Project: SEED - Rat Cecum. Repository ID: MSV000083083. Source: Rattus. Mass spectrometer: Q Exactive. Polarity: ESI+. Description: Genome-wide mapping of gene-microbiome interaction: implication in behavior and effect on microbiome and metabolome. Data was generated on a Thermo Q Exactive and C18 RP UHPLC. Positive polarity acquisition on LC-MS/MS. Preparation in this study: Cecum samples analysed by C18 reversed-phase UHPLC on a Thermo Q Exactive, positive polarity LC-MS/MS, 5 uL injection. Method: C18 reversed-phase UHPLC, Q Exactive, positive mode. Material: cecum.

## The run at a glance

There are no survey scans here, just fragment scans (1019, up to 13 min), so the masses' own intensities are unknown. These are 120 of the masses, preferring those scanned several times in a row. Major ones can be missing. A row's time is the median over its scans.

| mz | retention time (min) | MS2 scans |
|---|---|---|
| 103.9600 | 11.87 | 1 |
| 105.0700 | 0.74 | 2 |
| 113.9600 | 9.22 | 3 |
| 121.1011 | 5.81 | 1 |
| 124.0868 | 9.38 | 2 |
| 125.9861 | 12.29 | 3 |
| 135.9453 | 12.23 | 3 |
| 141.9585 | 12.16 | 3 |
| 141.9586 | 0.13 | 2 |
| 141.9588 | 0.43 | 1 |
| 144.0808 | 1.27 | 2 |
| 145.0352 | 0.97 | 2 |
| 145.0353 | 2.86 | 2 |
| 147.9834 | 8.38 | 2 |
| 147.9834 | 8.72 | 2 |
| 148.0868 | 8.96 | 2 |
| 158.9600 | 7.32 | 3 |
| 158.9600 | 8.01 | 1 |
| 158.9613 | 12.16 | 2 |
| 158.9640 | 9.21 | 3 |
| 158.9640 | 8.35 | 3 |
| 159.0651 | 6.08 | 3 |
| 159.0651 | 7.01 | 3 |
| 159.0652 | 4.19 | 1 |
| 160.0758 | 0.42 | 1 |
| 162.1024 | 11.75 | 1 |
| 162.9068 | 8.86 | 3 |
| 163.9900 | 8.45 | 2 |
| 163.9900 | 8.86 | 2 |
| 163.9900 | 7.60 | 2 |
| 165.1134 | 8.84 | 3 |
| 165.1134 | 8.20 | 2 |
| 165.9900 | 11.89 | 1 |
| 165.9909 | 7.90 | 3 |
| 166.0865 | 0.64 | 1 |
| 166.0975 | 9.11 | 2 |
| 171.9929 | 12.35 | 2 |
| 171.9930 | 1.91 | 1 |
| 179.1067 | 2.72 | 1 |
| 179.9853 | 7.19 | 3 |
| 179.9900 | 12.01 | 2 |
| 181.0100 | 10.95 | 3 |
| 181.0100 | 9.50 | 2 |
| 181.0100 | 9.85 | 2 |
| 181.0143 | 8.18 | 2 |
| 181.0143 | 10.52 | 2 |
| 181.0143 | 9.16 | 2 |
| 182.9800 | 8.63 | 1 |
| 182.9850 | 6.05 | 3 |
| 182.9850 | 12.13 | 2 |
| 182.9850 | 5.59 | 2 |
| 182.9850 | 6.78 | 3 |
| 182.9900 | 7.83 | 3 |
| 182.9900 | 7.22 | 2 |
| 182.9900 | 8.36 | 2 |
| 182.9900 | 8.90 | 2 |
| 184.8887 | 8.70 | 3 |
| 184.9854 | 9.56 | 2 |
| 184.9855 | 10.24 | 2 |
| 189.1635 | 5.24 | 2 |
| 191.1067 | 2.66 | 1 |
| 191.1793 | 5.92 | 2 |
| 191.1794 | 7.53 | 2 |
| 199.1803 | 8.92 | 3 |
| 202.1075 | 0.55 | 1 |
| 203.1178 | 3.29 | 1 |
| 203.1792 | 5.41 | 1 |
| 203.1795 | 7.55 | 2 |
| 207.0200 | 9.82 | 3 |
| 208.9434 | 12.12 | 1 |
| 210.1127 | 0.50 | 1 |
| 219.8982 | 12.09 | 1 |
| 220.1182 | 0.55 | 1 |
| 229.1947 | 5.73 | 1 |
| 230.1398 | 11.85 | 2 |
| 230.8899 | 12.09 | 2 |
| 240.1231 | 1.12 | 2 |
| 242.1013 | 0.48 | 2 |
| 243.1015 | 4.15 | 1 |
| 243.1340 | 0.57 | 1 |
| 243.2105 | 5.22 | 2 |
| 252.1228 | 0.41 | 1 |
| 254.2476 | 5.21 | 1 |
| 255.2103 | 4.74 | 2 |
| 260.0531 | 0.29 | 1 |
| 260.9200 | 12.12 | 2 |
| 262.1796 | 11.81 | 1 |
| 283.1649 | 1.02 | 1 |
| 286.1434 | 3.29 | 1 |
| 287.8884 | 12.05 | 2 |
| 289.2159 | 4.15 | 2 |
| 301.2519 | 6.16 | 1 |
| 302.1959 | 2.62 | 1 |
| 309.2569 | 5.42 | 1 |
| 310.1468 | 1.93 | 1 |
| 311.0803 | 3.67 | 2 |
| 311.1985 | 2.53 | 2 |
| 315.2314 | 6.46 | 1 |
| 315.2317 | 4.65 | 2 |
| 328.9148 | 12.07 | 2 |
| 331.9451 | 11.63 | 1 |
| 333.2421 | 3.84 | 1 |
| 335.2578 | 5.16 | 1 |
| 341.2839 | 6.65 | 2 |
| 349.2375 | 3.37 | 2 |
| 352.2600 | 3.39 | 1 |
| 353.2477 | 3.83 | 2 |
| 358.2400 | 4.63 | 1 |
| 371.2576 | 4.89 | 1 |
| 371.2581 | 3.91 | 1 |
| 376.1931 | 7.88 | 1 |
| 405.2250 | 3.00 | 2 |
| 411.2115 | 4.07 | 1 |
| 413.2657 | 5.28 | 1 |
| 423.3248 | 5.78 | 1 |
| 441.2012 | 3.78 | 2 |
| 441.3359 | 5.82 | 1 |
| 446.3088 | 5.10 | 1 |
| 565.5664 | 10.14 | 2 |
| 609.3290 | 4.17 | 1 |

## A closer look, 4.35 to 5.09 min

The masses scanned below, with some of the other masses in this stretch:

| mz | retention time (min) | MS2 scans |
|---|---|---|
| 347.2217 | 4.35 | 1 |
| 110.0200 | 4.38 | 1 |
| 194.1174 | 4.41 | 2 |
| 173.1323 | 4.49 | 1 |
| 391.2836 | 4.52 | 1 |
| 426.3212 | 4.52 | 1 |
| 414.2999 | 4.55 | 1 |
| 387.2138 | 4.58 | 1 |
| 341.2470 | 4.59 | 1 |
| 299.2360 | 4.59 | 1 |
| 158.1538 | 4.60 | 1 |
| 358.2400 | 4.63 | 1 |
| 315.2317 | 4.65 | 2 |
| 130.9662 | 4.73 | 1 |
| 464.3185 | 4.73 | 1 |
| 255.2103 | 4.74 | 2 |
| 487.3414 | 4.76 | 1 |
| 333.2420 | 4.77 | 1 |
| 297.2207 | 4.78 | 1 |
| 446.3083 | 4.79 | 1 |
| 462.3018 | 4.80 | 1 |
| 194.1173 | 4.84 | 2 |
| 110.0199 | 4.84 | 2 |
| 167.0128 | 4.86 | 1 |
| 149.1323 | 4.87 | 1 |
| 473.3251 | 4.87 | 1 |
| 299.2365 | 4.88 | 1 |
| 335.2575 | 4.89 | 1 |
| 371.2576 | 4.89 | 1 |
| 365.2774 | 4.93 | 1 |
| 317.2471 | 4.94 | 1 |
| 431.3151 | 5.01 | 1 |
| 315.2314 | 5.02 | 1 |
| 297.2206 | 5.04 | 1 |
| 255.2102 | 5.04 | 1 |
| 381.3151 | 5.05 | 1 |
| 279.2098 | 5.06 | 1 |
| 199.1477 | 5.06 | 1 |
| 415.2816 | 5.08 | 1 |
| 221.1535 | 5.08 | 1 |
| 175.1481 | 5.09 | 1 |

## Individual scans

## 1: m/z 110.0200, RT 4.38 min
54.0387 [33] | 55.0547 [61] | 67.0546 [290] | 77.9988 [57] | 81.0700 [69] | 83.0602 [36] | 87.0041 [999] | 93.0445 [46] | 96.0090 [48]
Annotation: Reads as inorganic or metal-containing ion. A better scan would help confirm this.

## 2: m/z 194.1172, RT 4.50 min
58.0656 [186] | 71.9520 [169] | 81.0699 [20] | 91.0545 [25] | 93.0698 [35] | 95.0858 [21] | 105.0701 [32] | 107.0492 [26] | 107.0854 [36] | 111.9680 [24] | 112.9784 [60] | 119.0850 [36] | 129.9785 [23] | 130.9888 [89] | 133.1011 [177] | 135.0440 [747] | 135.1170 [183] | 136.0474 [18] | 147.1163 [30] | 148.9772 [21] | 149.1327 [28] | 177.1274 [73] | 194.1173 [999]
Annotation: The ion is C11H16NO2+.
Annotated peaks: 58.0656: C3H8N+ (loss of C8H8O2) | 93.0698: C7H9+ (loss of C4H7NO2) | 105.0701: C8H9+ (loss of C3H7NO2) | 107.0854: C8H11+ (loss of C3H5NO2) | 119.0850: C9H11+ (loss of C2H5NO2) | 133.1011: C10H13+ (loss of CH3NO2) | 135.0440: C8H7O2+ (loss of C3H9N) | 135.1170: C10H15+ (loss of CHNO2) | 194.1173: precursor

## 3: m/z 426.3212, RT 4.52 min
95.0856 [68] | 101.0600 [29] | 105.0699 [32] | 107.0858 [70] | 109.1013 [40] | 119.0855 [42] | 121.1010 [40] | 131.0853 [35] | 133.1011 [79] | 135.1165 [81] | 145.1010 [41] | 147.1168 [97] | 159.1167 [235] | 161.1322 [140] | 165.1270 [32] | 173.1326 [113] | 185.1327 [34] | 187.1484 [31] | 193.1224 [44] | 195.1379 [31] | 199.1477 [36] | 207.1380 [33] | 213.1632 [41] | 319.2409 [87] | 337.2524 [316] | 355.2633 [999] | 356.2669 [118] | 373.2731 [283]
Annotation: Likely Muricholic acid, CC(CCC(=O)O)C1CCC2C3C(O)C(O)C4CC(O)CCC4(C)C3CCC12C (C24H40O5, [M+NH4]+). Class: Steroids and steroid derivatives.
Annotated peaks: 95.0856: C7H11+ | 107.0858: C8H11+ | 109.1013: C8H13+ | 119.0855: C9H11+ | 121.1010: C9H13+ | 133.1011: C10H13+ | 135.1165: C10H15+ | 145.1010: C11H13+ | 147.1168: C11H15+ | 159.1167: C12H15+ | 161.1322: C12H17+ | 173.1326: C13H17+ | 193.1224: C12H17O2+ | 213.1632: C16H21+ | 337.2524: C24H33O+ | 355.2633: C24H35O2+ | 373.2731: C24H37O3+ (loss of 2 H2O + NH3)
Chance of each structure for C24H40O5 [M+NH4]+: Muricholic acid, CC(CCC(=O)O)C1CCC2C3C(O)C(O)C4CC(O)CCC4(C)C3CCC12C: 73% | CC(CCC(=O)O)C1CCC2C3C(O)CC4CC(O)CCC4(C)C3C(O)CC12C: 5% | other: 22%

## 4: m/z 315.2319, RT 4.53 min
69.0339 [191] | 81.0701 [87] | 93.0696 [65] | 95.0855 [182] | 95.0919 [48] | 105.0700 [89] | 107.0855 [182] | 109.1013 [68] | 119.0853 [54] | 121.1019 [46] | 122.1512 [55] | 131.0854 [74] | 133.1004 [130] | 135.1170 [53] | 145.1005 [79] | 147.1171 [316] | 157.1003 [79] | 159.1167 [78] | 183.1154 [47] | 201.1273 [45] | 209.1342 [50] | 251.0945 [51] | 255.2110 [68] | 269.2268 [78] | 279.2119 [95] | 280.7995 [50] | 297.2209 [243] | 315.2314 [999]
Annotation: The ion is C21H31O2+.
Annotated peaks: 69.0339: C4H5O+ | 81.0701: C6H9+ | 93.0696: C7H9+ | 95.0855: C7H11+ | 105.0700: C8H9+ | 107.0855: C8H11+ | 109.1013: C8H13+ | 119.0853: C9H11+ (loss of C12H20O2) | 121.1019: C9H13+ (loss of C12H18O2) | 131.0854: C10H11+ (loss of C11H20O2) | 133.1004: C10H13+ (loss of C11H18O2) | 135.1170: C10H15+ (loss of C11H16O2) | 145.1005: C11H13+ (loss of C10H18O2) | 147.1171: C11H15+ (loss of C10H16O2) | 157.1003: C12H13+ (loss of C9H18O2) | 159.1167: C12H15+ (loss of C9H16O2) | 201.1273: C14H17O+ (loss of C7H14O) | 255.2110: C19H27+ (loss of C2H4O2) | 269.2268: C20H29+ (loss of CH2O2) | 297.2209: C21H29O+ (loss of H2O) | 315.2314: precursor
Chance of each structure: 16-Dehydropregnenolone, CC(=O)C1=CCC2C3CC=C4CC(O)CCC4(C)C3CCC12C as [M+H]+: 36% | 5beta-dihydrodeoxycorticosterone, CC12CCC(=O)CC1CCC1C2CCC2(C)C(C(=O)CO)CCC12 as [M+H-H2O]+: 9% | CC=C1C(=O)CC2C3CC=C4CC(O)CCC4(C)C3CCC12C as [M+H]+: 5% | 3alpha-Hydroxytibolone, C#CC1(O)CCC2C3C(C)CC4=C(CCC(O)C4)C3CCC21C as [M+H]+: 5% | CC(=O)C1=CCC2(C)C(CCC3C4CCC(=O)C4(C)CCC32)C1 as [M+H]+: 4% | other: 41%

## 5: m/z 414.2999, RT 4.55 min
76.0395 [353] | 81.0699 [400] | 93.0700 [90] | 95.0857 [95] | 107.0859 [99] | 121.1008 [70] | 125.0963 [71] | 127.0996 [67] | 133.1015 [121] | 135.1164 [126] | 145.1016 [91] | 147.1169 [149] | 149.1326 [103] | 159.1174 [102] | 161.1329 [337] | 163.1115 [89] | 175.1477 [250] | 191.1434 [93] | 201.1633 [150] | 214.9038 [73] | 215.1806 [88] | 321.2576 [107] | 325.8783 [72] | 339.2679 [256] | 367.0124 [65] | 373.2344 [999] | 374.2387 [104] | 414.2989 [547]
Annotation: The ion is C26H40NO3+. Class: Steroids and steroid derivatives.
Annotated peaks: 76.0395: C2H6NO2+ | 81.0699: C6H9+ | 93.0700: C7H9+ | 95.0857: C7H11+ | 107.0859: C8H11+ | 121.1008: C9H13+ | 125.0963: C8H13O+ | 133.1015: C10H13+ | 135.1164: C10H15+ | 145.1016: C11H13+ | 147.1169: C11H15+ | 149.1326: C11H17+ | 159.1174: C12H15+ | 161.1329: C12H17+ | 163.1115: C11H15O+ | 175.1477: C13H19+ | 191.1434: C13H19O+ | 201.1633: C15H21+ | 321.2576: C24H33+ (loss of C2H7NO3) | 339.2679: C24H35O+ (loss of C2H5NO2) | 414.2989: precursor

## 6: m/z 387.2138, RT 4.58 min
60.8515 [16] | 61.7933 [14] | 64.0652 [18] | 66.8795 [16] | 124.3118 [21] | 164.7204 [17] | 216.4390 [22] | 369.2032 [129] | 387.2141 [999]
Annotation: The ion is C21H32NaO5+. A better scan would help confirm this.
Annotated peaks: 369.2032: C21H30NaO4+ (loss of H2O) | 387.2141: precursor

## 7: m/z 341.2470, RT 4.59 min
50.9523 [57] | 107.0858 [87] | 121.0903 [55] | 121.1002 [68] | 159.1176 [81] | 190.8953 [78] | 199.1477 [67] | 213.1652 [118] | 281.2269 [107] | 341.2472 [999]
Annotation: The ion is C23H33O2+.
Annotated peaks: 107.0858: C8H11+ | 121.1002: C9H13+ | 159.1176: C12H15+ (loss of C11H18O2) | 199.1477: C15H19+ (loss of C8H14O2) | 281.2269: C21H29+ (loss of C2H4O2) | 341.2472: precursor
Chance of each structure for C23H32O2 [M+H]+: CC=C1CCC2C(=C1C)CC1C2CC=C2CC(OC(C)=O)CCC21C: 21% | C#CC1(OC(C)=O)CCC2C3CCC4CC=CCC4(C)C3CCC21C: 20% | C=C1CC2(C)CCC3C(CC=C4CC(OC(C)=O)CCC43C)C2C1=C: 15% | other: 44%

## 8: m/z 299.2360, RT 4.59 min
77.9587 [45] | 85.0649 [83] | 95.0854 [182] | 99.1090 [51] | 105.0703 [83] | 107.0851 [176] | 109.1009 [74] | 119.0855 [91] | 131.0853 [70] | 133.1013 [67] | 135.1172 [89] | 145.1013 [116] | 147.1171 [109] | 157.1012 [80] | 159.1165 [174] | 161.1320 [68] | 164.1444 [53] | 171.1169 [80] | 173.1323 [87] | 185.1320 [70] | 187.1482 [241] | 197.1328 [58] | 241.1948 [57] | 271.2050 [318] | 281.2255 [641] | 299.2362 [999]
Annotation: The ion is C21H31O+.
Annotated peaks: 85.0649: C5H9O+ | 95.0854: C7H11+ | 105.0703: C8H9+ (loss of C13H22O) | 107.0851: C8H11+ (loss of C13H20O) | 109.1009: C8H13+ (loss of C13H18O) | 119.0855: C9H11+ (loss of C12H20O) | 131.0853: C10H11+ (loss of C11H20O) | 133.1013: C10H13+ (loss of C11H18O) | 135.1172: C10H15+ (loss of C11H16O) | 145.1013: C11H13+ (loss of C10H18O) | 147.1171: C11H15+ (loss of C10H16O) | 157.1012: C12H13+ (loss of C9H18O) | 159.1165: C12H15+ (loss of C9H16O) | 161.1320: C12H17+ (loss of C9H14O) | 171.1169: C13H15+ (loss of C8H16O) | 173.1323: C13H17+ (loss of C8H14O) | 185.1320: C14H17+ (loss of C7H14O) | 187.1482: C14H19+ (loss of C7H12O) | 197.1328: C15H17+ (loss of C6H14O) | 241.1948: C18H25+ (loss of C3H6O) | 271.2050: C19H27O+ (loss of C2H4) | 281.2255: C21H29+ (loss of H2O) | 299.2362: precursor

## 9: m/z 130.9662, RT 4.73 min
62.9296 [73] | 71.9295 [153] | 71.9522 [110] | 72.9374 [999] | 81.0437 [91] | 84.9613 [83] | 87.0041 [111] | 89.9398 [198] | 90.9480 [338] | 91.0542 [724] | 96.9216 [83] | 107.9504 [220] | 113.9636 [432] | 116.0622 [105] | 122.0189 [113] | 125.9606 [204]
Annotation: Reads as inorganic or metal-containing ion.

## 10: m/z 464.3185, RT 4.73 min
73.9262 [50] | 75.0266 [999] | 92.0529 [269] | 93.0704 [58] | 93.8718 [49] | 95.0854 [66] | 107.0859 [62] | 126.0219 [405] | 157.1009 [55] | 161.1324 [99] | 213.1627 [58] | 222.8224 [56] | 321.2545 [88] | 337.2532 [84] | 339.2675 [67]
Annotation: Best ion formula, uncertain: C27H46NO3S+.
Annotated peaks: 75.0266: C3H7S+ | 92.0529: C3H10NS+ | 93.0704: C7H9+ | 95.0854: C7H11+ | 107.0859: C8H11+ | 126.0219: C2H8NO3S+ | 157.1009: C12H13+ | 161.1324: C12H17+ | 337.2532: C24H33O+ | 339.2675: C24H35O+
Chance of each structure: CSCCNC(=O)CCC(C)C1CCC2C3C(O)CC4CC(=O)CCC4(C)C3CCC12C as [M+H]+ (in silico): 11% | CSCCNC(=O)CCC(C)C1CCC2C3C(O)C(O)C4CC(O)CCC4(C)C3CCC12C as [M+H-H2O]+: 4% | other: 85%

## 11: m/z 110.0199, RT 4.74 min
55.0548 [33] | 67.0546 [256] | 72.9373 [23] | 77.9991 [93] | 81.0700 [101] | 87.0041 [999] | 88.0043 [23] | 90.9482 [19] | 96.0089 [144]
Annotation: Reads as inorganic or metal-containing ion. A better scan would help confirm this.

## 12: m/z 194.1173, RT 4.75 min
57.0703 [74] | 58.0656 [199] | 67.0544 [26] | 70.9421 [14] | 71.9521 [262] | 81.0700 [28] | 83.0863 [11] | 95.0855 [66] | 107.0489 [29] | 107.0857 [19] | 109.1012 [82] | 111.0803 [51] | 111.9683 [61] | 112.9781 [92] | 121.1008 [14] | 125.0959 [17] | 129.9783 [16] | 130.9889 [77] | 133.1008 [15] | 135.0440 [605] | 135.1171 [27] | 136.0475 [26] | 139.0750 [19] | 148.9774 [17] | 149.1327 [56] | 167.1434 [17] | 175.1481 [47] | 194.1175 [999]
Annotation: Ion C11H16NO2+, likely [M]+ of C11H16NO2; structure open.
Annotated peaks: 57.0703: C4H9+ (loss of C7H7NO2) | 58.0656: C3H8N+ (loss of C8H8O2) | 67.0544: C5H7+ (loss of C6H9NO2) | 81.0700: C6H9+ (loss of C5H7NO2) | 95.0855: C7H11+ (loss of C4H5NO2) | 107.0489: C7H7O+ (loss of C4H9NO) | 109.1012: C8H13+ (loss of C3H3NO2) | 111.0803: C7H11O+ (loss of C4H5NO) | 135.0440: C8H7O2+ (loss of C3H9N) | 135.1171: C10H15+ (loss of CHNO2) | 194.1175: precursor
Chance of each structure for C11H16NO2 [M]+: (4-carboxyphenyl)methyl-trimethylazanium, C[N+](C)(C)Cc1ccc(C(=O)O)cc1: 48% | (3-carboxyphenyl)methyl-trimethylazanium, C[N+](C)(C)Cc1cccc(C(=O)O)c1: 3% | other: 49%

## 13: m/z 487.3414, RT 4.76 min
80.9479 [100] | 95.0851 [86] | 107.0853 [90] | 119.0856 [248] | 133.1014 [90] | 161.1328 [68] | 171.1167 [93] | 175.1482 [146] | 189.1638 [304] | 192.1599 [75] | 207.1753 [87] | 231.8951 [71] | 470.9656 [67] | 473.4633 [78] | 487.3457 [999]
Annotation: Fragments with one fitting formula: 171.1167 C13H15+, 161.1328 C12H17+, 133.1014 C10H13+, 119.0856 C9H11+, 107.0853 C8H11+, 95.0851 C7H11+.

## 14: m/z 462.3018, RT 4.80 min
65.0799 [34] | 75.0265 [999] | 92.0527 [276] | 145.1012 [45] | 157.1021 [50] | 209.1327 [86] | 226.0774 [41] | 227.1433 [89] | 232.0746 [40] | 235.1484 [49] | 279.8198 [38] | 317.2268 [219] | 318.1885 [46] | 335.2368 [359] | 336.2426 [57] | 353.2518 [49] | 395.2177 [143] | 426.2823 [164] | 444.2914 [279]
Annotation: [M+H-H2O]+ of C27H45NO4S; best candidate, uncertain: CSCCNC(=O)CCC(C)C1CCC2C3C(=O)CC4CC(O)CCC4(C)C3CC(O)C12C.
Annotated peaks: 75.0265: C3H7S+ | 92.0527: C3H10NS+ | 145.1012: C11H13+ | 157.1021: C12H13+ | 209.1327: C16H17+ | 227.1433: C16H19O+ | 235.1484: C18H19+ | 317.2268: C24H29+ | 318.1885: C19H28NOS+ (loss of C8H16O2) | 335.2368: C24H31O+ | 353.2518: C21H37O2S+ (loss of C6H7NO) | 426.2823: C27H40NOS+ (loss of 2 H2O) | 444.2914: C27H42NO2S+ (loss of H2O)
Chance of each structure for C27H45NO4S [M+H-H2O]+: CSCCNC(=O)CCC(C)C1CCC2C3C(=O)CC4CC(O)CCC4(C)C3CC(O)C12C: 58% | other: 42%

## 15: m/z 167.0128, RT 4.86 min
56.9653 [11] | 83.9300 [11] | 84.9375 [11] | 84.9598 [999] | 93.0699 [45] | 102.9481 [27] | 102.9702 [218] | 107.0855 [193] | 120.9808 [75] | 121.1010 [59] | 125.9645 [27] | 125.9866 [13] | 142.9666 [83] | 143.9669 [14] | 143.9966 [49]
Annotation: Reads as inorganic or metal-containing ion.

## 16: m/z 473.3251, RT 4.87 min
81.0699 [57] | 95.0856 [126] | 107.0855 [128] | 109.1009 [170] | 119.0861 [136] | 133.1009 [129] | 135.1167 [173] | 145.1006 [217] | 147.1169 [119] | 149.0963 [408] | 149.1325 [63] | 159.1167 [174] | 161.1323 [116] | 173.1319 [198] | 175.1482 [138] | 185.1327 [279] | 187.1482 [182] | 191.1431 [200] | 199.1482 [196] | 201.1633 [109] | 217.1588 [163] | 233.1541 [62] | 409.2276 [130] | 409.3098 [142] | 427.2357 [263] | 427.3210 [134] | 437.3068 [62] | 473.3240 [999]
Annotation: Ion C29H45O5+, likely [M+H]+ of C29H44O5; structure open. A better scan would help confirm this.
Annotated peaks: 81.0699: C6H9+ | 95.0856: C7H11+ | 107.0855: C8H11+ | 109.1009: C8H13+ | 119.0861: C9H11+ | 133.1009: C10H13+ | 135.1167: C10H15+ | 145.1006: C11H13+ | 147.1169: C11H15+ | 149.0963: C10H13O+ | 149.1325: C11H17+ | 159.1167: C12H15+ | 161.1323: C12H17+ | 173.1319: C13H17+ | 175.1482: C13H19+ | 185.1327: C14H17+ | 187.1482: C14H19+ | 191.1431: C13H19O+ | 199.1482: C15H19+ | 201.1633: C15H21+ | 217.1588: C15H21O+ | 233.1541: C15H21O2+ | 409.3098: C28H41O2+ (loss of CH2O2 + H2O) | 427.3210: C28H43O3+ (loss of CH2O2) | 437.3068: C29H41O3+ (loss of 2 H2O) | 473.3240: precursor

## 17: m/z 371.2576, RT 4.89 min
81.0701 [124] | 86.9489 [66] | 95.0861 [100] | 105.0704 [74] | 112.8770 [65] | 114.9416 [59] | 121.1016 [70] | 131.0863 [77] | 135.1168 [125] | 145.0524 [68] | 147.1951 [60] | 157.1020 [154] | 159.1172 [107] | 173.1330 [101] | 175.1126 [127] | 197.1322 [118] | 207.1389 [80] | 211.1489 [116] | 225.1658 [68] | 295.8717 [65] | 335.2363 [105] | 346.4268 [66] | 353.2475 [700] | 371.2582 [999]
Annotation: [M+H-2H2O]+ of C24H38O5; best candidate, uncertain: CC(CCC(=O)O)C1CCC2C3C(=O)C(O)C4CC(O)CCC4(C)C3CCC12C. Class: Steroids and steroid derivatives.
Annotated peaks: 81.0701: C6H9+ | 95.0861: C7H11+ | 105.0704: C8H9+ | 121.1016: C9H13+ | 131.0863: C10H11+ | 135.1168: C10H15+ | 157.1020: C12H13+ | 159.1172: C12H15+ | 173.1330: C13H17+ (loss of C11H18O3) | 175.1126: C12H15O+ (loss of C12H20O2) | 197.1322: C15H17+ (loss of C9H18O3) | 207.1389: C13H19O2+ (loss of C11H16O) | 211.1489: C16H19+ (loss of C8H16O3) | 335.2363: C24H31O+ (loss of 2 H2O) | 353.2475: C24H33O2+ (loss of H2O) | 371.2582: precursor
Chance of each structure for C24H38O5 [M+H-2H2O]+: CC(CCC(=O)O)C1CCC2C3C(=O)C(O)C4CC(O)CCC4(C)C3CCC12C: 61% | other: 39%

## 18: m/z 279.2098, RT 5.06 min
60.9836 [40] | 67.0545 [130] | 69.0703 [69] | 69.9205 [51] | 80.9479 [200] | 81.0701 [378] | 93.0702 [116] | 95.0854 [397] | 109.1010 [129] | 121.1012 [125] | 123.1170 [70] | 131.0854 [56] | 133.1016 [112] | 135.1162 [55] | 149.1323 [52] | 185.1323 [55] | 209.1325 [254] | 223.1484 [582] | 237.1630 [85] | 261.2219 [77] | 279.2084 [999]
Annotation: Mass differences fit C3H6 to 237.1630, C4H8 to 223.1484. Fragments with one fitting formula: 149.1323 C11H17+, 135.1162 C10H15+, 133.1016 C10H13+, 131.0854 C10H11+, 123.1170 C9H15+, 121.1012 C9H13+, 109.1010 C8H13+, 95.0854 C7H11+, 93.0702 C7H9+, 81.0701 C6H9+, 69.0703 C5H9+, 67.0545 C5H7+. Formula candidates: C21H27+ 0.46.

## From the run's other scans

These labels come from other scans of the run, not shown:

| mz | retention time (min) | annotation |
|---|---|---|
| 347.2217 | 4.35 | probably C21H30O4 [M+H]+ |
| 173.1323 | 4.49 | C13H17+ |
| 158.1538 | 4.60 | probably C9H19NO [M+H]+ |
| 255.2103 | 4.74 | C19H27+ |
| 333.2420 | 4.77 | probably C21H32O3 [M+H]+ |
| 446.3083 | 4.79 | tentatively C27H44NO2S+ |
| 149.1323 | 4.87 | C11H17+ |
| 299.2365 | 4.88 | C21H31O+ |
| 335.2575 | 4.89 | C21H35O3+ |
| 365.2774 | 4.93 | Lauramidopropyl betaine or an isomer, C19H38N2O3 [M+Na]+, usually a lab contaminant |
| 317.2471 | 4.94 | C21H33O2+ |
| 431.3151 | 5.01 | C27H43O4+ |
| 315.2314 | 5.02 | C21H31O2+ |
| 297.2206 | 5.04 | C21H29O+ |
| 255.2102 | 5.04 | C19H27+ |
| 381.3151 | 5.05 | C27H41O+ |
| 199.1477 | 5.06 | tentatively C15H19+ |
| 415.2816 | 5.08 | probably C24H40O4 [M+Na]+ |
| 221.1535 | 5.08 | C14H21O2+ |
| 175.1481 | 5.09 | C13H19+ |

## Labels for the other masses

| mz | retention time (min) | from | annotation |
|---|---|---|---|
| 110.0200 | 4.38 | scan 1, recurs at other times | probably an inorganic or metal-containing ion (perhaps background, or a peak's tail) |
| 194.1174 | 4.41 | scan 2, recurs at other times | C11H16NO2+ (perhaps background, or a peak's tail) |
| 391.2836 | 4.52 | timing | probably [M+H-H2O]+ of the molecule that gives 426.3212 (likely Muricholic acid) |
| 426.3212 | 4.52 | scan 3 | likely Muricholic acid, C24H40O5 [M+NH4]+ |
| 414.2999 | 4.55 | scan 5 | C26H40NO3+ |
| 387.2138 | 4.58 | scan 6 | probably C21H32NaO5+ |
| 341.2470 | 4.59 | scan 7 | C23H33O2+ |
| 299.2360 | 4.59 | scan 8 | C21H31O+ |
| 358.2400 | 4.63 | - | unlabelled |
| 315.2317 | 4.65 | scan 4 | C21H31O2+ |
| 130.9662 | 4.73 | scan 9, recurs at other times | probably an inorganic or metal-containing ion (perhaps background, or a peak's tail) |
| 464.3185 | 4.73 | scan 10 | tentatively C27H46NO3S+ |
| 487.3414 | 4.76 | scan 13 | unlabelled |
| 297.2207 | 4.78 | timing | probably [M+H-2H2O]+ of the molecule that gives 333.2420 (C21H32O3) |
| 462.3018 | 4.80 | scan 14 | tentatively CSCCNC(=O)CCC(C)C1CCC2C3C(=O)CC4CC(O)CCC4(C)C3CC(O)C12C, C27H45NO4S [M+H-H2O]+ |
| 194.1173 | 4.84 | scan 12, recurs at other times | probably C11H16NO2 [M]+ (perhaps background, or a peak's tail) |
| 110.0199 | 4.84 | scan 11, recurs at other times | probably an inorganic or metal-containing ion (perhaps background, or a peak's tail) |
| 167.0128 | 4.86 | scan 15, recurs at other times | probably an inorganic or metal-containing ion (perhaps background, or a peak's tail) |
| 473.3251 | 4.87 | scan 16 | probably C29H44O5 [M+H]+ |
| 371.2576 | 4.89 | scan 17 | tentatively CC(CCC(=O)O)C1CCC2C3C(=O)C(O)C4CC(O)CCC4(C)C3CCC12C, C24H38O5 [M+H-2H2O]+ |
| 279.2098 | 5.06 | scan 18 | unlabelled |

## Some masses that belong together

- At 4.52 min, 2 masses probably come from one molecule, likely Muricholic acid (C24H40O5): 426.3212 [M+NH4]+ and 391.2836 [M+H-H2O]+.
- At 4.77 min, 2 masses probably come from one molecule, C21H32O3: 333.2420 [M+H]+ and 297.2207 [M+H-2H2O]+.